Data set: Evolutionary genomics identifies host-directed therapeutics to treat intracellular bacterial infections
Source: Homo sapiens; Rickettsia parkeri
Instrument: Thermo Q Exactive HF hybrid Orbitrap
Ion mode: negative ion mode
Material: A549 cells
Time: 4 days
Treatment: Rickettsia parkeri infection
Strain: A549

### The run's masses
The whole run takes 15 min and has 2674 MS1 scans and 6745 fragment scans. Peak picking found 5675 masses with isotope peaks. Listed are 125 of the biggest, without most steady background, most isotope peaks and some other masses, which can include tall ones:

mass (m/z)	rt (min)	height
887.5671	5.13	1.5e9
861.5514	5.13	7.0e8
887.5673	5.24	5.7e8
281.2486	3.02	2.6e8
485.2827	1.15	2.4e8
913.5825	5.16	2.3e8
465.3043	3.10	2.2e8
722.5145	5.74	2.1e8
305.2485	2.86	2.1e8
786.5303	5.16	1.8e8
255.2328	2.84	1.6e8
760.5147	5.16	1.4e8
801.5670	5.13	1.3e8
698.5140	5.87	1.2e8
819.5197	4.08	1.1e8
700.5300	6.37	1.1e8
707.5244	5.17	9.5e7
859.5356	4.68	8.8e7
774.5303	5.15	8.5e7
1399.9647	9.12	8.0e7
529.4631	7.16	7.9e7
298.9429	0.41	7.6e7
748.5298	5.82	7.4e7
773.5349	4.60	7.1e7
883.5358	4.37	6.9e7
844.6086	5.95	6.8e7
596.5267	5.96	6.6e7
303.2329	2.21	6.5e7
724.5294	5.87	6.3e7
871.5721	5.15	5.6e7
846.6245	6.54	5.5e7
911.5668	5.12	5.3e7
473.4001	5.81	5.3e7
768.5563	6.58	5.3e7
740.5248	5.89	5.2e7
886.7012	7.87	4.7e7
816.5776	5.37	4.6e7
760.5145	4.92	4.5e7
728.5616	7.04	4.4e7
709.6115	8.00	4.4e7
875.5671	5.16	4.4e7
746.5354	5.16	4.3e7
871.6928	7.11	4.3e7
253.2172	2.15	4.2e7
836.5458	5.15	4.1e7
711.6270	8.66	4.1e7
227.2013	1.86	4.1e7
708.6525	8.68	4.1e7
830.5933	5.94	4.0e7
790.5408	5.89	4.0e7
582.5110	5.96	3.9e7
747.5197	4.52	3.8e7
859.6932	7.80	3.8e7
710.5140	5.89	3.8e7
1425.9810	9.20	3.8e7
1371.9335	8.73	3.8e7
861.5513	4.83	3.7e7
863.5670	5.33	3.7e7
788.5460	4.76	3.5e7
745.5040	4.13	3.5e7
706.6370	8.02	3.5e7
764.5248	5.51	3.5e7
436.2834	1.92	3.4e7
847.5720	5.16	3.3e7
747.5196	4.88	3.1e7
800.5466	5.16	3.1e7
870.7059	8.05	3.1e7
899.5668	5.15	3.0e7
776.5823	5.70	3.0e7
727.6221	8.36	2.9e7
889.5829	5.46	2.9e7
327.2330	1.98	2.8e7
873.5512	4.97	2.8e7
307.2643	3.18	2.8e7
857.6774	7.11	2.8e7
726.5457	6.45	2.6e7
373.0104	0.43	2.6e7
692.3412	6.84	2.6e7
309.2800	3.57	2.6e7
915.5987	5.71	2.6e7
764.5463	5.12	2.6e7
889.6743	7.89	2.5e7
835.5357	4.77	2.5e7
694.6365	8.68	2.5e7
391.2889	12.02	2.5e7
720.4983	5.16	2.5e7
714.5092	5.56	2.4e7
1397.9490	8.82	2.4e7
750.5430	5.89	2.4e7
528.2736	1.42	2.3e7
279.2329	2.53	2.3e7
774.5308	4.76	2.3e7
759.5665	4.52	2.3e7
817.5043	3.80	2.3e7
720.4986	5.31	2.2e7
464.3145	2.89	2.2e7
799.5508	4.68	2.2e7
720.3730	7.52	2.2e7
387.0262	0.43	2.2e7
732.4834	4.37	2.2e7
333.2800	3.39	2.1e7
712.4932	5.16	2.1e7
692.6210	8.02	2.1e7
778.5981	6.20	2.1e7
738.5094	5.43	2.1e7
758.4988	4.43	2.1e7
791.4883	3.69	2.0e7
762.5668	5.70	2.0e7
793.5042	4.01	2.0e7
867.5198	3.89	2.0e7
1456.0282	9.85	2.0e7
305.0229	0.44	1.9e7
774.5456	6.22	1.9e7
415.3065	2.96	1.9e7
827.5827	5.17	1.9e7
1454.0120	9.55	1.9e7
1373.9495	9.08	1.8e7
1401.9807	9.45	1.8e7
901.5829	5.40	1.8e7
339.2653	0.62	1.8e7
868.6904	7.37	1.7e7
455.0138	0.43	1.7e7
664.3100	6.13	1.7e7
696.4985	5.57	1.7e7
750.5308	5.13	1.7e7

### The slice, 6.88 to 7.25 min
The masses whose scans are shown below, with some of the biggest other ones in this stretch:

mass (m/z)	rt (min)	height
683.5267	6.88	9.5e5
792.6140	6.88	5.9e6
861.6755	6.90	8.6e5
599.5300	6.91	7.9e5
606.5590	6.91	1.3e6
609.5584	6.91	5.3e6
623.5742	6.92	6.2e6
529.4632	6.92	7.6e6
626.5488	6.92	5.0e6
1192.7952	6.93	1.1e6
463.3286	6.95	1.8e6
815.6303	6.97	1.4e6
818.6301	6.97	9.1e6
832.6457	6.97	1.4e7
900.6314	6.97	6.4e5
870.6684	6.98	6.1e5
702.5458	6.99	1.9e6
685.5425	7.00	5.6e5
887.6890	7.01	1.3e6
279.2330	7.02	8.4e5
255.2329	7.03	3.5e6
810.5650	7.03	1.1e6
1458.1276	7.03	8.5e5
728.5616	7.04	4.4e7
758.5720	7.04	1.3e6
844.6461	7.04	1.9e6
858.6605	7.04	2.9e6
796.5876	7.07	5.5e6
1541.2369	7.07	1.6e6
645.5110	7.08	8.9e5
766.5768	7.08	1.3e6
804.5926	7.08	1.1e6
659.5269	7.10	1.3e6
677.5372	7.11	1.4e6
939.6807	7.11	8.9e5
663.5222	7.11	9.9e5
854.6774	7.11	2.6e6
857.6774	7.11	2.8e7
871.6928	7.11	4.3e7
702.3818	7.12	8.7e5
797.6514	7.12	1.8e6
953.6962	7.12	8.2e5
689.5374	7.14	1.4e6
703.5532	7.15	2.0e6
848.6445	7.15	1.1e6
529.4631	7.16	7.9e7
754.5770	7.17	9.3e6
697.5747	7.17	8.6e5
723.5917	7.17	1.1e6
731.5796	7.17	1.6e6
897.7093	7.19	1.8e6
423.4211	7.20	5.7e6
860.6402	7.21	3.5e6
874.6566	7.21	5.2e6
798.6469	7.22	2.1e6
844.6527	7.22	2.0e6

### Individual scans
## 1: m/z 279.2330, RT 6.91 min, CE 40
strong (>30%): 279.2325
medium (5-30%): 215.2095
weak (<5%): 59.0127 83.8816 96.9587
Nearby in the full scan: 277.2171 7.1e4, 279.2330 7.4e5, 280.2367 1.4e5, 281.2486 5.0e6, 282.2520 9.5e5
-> Best ion formula, uncertain: C18H31O2-. A better scan would help confirm this.

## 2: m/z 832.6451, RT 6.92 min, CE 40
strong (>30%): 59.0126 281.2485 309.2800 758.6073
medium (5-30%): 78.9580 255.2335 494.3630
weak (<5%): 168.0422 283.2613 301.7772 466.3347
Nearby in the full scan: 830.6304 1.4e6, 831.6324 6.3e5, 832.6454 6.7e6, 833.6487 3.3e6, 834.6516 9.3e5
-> Tentatively the lipid PC O-36:1 (C44H88NO7P, [M+CH3COO]-).
Peak formulas, by exact mass: 255.2335: C16H31O2-; 281.2485: C18H33O2-; 309.2800: C20H37O2-; 758.6073: C43H85NO7P- (loss of C3H6O2)

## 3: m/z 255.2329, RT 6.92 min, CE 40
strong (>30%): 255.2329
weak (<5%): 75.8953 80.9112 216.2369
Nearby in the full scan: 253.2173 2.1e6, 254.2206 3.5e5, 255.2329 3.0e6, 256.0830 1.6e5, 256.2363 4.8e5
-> Best ion formula, uncertain: C16H31O2-. A better scan would help confirm this.

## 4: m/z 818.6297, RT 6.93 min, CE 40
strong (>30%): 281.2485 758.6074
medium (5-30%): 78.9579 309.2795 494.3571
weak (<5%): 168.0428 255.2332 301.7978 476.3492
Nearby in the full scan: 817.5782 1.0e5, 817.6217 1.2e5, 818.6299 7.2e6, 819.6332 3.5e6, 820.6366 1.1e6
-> Comes out with scan 2, and the two masses fit one molecule, C44H88NO7P, as [M+CH3COO]- there and [M+HCOO]- here. Tentatively the lipid PC O-36:1 (C44H88NO7P, [M+HCOO]-).
Peak formulas, by exact mass: 281.2485: C18H33O2-; 309.2795: C20H37O2-; 758.6074: C43H85NO7P- (loss of C2H4O2)

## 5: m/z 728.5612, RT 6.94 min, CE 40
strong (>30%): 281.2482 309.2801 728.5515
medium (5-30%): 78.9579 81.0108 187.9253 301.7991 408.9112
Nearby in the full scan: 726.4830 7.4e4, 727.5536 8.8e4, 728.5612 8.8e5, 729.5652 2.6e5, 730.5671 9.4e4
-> [M-H]- of PE O-36:2, C41H80NO7P.
Peak formulas, by exact mass: 281.2482: C18H33O2-; 309.2801: C20H37O2-; 728.5515: C41H79NO7P- precursor

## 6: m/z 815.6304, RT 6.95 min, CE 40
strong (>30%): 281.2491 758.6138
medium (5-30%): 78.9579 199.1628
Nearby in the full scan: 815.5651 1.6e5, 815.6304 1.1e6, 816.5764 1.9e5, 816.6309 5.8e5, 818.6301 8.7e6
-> Tentatively the lipid SM 38:2;O2 (C43H85N2O6P, [M+CH3COO]-). A better scan would help confirm this.
Peak formulas, by exact mass: 281.2491: C18H33O2-

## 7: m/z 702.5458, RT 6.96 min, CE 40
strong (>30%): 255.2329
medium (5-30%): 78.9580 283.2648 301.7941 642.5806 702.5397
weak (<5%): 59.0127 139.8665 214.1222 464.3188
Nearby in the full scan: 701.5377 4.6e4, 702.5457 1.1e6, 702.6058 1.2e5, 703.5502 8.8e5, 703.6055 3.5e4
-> Tentatively the lipid PE O-34:1 (C39H78NO7P, [M-H]-).
Peak formulas, by exact mass: 78.9580: O3P-; 255.2329: C16H31O2-; 283.2648: C18H35O2-; 702.5397: C39H77NO7P- precursor

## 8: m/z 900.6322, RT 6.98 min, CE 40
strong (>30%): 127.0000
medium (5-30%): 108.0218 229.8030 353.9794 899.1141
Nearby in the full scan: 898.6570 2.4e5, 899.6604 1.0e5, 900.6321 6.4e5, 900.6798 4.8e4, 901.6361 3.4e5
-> Best ion formula, uncertain: C47H92NNaO11P-. This ion alone may not settle the call.

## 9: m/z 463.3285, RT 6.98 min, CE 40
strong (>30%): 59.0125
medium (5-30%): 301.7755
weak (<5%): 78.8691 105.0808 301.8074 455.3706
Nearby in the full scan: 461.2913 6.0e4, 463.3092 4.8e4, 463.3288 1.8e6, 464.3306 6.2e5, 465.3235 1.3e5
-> Best ion formula, uncertain: C24H47O8-. A better scan would help confirm this.

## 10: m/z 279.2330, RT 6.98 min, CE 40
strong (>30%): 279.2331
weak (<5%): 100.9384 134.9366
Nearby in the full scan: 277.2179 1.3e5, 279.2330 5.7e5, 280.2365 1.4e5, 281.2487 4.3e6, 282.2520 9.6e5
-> Best ion formula, uncertain: C18H31O2-. A better scan would help confirm this.

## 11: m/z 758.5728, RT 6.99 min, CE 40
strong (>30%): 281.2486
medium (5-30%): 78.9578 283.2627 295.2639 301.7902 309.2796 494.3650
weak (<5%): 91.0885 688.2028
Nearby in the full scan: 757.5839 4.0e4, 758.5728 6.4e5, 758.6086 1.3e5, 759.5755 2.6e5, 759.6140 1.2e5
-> Ion C42H81NO8P-, likely [M-H]- of C42H82NO8P; structure open. Likely class: Glycerophospholipids.
Peak formulas, by exact mass: 281.2486: C18H33O2-; 295.2639: C19H35O2-; 309.2796: C20H37O2-

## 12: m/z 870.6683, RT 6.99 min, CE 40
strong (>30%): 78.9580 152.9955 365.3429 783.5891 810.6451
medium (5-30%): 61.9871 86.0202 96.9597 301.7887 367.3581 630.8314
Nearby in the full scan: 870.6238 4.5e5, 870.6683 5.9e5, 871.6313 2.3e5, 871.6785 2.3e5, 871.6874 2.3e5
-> Best ion formula, uncertain: C49H92NO11-. A better scan would help confirm this. Some main peaks are unassigned, so the spectrum may be mixed.

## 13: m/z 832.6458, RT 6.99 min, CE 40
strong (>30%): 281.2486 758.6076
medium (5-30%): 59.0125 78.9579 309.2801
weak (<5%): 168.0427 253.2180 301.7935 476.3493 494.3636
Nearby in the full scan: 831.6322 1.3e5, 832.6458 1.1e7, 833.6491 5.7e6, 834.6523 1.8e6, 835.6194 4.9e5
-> Tentatively the lipid PC O-36:1 (C44H88NO7P, [M+CH3COO]-).
Peak formulas, by exact mass: 281.2486: C18H33O2-; 309.2801: C20H37O2-; 758.6076: C43H85NO7P- (loss of C3H6O2)

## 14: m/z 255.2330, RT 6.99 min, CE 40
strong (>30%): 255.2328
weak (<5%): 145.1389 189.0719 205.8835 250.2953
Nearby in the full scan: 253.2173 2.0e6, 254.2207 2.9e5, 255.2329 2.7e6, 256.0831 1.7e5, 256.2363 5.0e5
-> Best ion formula, uncertain: C16H31O2-. A better scan would help confirm this.

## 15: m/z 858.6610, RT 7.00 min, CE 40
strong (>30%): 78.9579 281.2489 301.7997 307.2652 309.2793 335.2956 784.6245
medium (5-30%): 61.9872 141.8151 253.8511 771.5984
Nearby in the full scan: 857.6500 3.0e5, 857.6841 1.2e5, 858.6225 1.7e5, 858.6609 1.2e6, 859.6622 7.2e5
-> The ion is C48H93NO9P-.

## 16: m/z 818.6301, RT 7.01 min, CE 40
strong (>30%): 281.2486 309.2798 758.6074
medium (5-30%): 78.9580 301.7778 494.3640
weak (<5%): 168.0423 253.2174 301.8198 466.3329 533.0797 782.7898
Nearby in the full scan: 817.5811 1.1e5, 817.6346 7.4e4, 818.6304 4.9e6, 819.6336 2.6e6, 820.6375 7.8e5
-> Comes out with scan 2, and together they fit one molecule, C44H88NO7P, as [M+CH3COO]- there and [M+HCOO]- here. Tentatively the lipid PC O-36:1 (C44H88NO7P, [M+HCOO]-).
Peak formulas, by exact mass: 78.9580: O3P-; 281.2486: C18H33O2-; 309.2798: C20H37O2-; 758.6074: C43H85NO7P- (loss of C2H4O2)

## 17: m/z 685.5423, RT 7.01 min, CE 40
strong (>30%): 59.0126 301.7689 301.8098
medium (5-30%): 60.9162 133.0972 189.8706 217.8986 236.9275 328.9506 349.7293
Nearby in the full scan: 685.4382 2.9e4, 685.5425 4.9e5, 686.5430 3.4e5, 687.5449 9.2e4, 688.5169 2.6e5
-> Reads as inorganic or metal-containing ion.

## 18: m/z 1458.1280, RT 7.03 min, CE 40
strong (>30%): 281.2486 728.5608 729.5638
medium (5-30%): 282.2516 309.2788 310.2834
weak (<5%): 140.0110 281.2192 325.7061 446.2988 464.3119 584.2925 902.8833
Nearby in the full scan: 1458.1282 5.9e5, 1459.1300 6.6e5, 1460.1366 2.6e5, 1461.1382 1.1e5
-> Elutes with scan 5, and together they fit one molecule, C41H80NO7P, as [M-H]- there and [2M-H]- here. That would make the ion C82H159N2O14P2-.

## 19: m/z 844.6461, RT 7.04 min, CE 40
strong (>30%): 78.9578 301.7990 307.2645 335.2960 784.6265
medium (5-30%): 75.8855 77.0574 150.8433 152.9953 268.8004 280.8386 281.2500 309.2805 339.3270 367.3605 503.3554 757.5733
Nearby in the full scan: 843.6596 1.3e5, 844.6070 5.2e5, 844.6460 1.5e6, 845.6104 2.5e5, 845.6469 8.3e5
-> Tentatively the lipid PC O-38:2 (C46H90NO7P, [M+HCOO]-).
Peak formulas, by exact mass: 152.9953: C3H6O5P-; 307.2645: C20H35O2-; 309.2805: C20H37O2-; 335.2960: C22H39O2-; 339.3270: C22H43O2-; 757.5733: C43H82O8P- (loss of C4H9NO)

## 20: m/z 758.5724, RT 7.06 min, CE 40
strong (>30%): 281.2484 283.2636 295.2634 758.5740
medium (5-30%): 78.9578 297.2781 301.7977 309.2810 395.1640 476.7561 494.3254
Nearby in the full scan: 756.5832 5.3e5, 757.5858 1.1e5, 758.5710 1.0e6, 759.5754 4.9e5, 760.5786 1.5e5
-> Ion C42H81NO8P-, likely [M-H]- of C42H82NO8P; structure open.
Peak formulas, by exact mass: 281.2484: C18H33O2-; 283.2636: C18H35O2-; 295.2634: C19H35O2-; 494.3254: C24H49NO7P-; 758.5740: C42H81NO8P- precursor

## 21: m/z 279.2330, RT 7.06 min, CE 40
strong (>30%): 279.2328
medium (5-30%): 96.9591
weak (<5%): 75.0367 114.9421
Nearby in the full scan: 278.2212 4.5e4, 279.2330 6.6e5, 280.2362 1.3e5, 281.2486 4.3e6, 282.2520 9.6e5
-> The ion is C18H31O2-. May be an in-source fragment.

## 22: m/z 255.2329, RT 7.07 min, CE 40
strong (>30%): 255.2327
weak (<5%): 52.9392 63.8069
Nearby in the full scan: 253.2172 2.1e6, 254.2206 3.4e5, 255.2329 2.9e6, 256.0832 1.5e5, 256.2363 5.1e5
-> Best ion formula, uncertain: C16H31O2-. A better scan would help confirm this.

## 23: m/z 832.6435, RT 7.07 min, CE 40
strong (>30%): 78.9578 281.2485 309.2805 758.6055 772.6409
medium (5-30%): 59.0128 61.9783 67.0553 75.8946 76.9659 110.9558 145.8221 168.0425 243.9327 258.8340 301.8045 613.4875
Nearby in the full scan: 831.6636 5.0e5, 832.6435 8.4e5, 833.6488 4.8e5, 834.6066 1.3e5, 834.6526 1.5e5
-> The ion is C46H91NO9P-. A better scan would help confirm this.

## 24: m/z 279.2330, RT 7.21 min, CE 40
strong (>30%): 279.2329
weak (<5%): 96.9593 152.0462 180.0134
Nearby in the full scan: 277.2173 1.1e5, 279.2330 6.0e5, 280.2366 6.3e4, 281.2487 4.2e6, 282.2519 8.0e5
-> Best ion formula, uncertain: C18H31O2-. A better scan would help confirm this.

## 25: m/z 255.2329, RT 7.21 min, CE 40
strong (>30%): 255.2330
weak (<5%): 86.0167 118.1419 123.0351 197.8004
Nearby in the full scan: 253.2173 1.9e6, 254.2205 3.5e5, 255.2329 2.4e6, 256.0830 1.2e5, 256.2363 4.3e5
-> Best ion formula, uncertain: C16H31O2-. A better scan would help confirm this.

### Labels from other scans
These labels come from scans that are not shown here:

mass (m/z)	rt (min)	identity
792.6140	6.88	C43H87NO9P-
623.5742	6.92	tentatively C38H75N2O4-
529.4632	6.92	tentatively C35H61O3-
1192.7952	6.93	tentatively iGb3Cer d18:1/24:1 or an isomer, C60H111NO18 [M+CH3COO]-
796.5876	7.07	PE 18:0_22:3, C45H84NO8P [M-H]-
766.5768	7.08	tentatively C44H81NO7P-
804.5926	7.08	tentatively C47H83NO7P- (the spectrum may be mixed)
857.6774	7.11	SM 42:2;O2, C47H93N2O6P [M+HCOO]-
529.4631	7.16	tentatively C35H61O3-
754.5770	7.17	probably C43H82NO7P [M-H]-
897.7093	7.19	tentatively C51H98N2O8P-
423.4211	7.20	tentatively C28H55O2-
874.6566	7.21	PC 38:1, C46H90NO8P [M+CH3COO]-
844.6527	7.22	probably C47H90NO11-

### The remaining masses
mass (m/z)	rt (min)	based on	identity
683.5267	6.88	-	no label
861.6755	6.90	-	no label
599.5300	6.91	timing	probably [M+Cl]- of the molecule that gives 623.5742 (tentatively C36H72N2O2)
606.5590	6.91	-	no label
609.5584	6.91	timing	probably [M+HCOO]- of the molecule that gives 623.5742 (tentatively C36H72N2O2)
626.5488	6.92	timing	probably [M+NO3]- of the molecule that gives 623.5742 (tentatively C36H72N2O2)
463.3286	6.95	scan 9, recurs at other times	tentatively C24H47O8- (perhaps background, or a peak's tail)
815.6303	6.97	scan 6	tentatively SM 38:2;O2, C43H85N2O6P [M+CH3COO]-
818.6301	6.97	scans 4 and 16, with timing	probably [M+HCOO]- of the molecule that gives 832.6457 (tentatively PC O-36:1)
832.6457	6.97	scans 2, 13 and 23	tentatively PC O-36:1, C44H88NO7P [M+CH3COO]-
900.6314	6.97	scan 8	tentatively C47H92NNaO11P-
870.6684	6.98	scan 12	tentatively C49H92NO11- (the spectrum may be mixed)
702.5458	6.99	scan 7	tentatively PE O-34:1, C39H78NO7P [M-H]-
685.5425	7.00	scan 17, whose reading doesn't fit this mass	no label
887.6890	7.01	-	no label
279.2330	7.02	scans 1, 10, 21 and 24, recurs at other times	tentatively C18H31O2- (perhaps background, or a peak's tail)
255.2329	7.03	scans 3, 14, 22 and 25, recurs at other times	tentatively C16H31O2- (perhaps background, or a peak's tail)
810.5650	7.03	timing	probably [M-H+CH3COONa]- of the molecule that gives 728.5616 (PE O-36:2)
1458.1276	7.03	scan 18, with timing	probably [2M-H]- of the molecule that gives 728.5616 (PE O-36:2)
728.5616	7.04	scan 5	PE O-36:2, C41H80NO7P [M-H]-
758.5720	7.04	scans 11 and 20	probably C42H82NO8P [M-H]-
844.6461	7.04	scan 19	tentatively PC O-38:2, C46H90NO7P [M+HCOO]-
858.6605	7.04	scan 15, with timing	probably [M+CH3COO]- of the molecule that gives 844.6461 (tentatively PC O-38:2)
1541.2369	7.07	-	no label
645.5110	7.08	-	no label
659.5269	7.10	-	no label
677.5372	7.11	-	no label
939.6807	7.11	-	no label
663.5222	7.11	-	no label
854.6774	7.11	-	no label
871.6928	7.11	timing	probably [M+CH3COO]- of the molecule that gives 857.6774 (SM 42:2;O2)
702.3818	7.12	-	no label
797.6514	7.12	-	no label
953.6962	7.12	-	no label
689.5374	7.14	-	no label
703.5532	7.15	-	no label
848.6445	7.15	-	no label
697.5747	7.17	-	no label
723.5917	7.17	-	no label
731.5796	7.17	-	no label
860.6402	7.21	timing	probably [M+HCOO]- of the molecule that gives 874.6566 (PC 38:1)
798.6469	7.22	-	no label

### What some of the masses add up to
- At 6.92 min, 4 masses probably come from one molecule, C36H72N2O2: 623.5742 [M+CH3COO]-, 609.5584 [M+HCOO]-, 599.5300 [M+Cl]- and 626.5488 [M+NO3]-.
- At 6.97 min, 2 masses probably come from one molecule, tentatively PC O-36:1 (C44H88NO7P): 832.6457 [M+CH3COO]- and 818.6301 [M+HCOO]-.
- At 7.04 min, 3 masses probably come from one molecule, PE O-36:2 (C41H80NO7P): 728.5616 [M-H]-, 810.5650 [M-H+CH3COONa]- and 1458.1276 [2M-H]-.
- At 7.04 min, 2 masses probably come from one molecule, tentatively PC O-38:2 (C46H90NO7P): 844.6461 [M+HCOO]- and 858.6605 [M+CH3COO]-.
- At 7.11 min, 2 masses probably come from one molecule, SM 42:2;O2 (C47H93N2O6P): 857.6774 [M+HCOO]- and 871.6928 [M+CH3COO]-.
- At 7.21 min, 2 masses probably come from one molecule, PC 38:1 (C46H90NO8P): 874.6566 [M+CH3COO]- and 860.6402 [M+HCOO]-.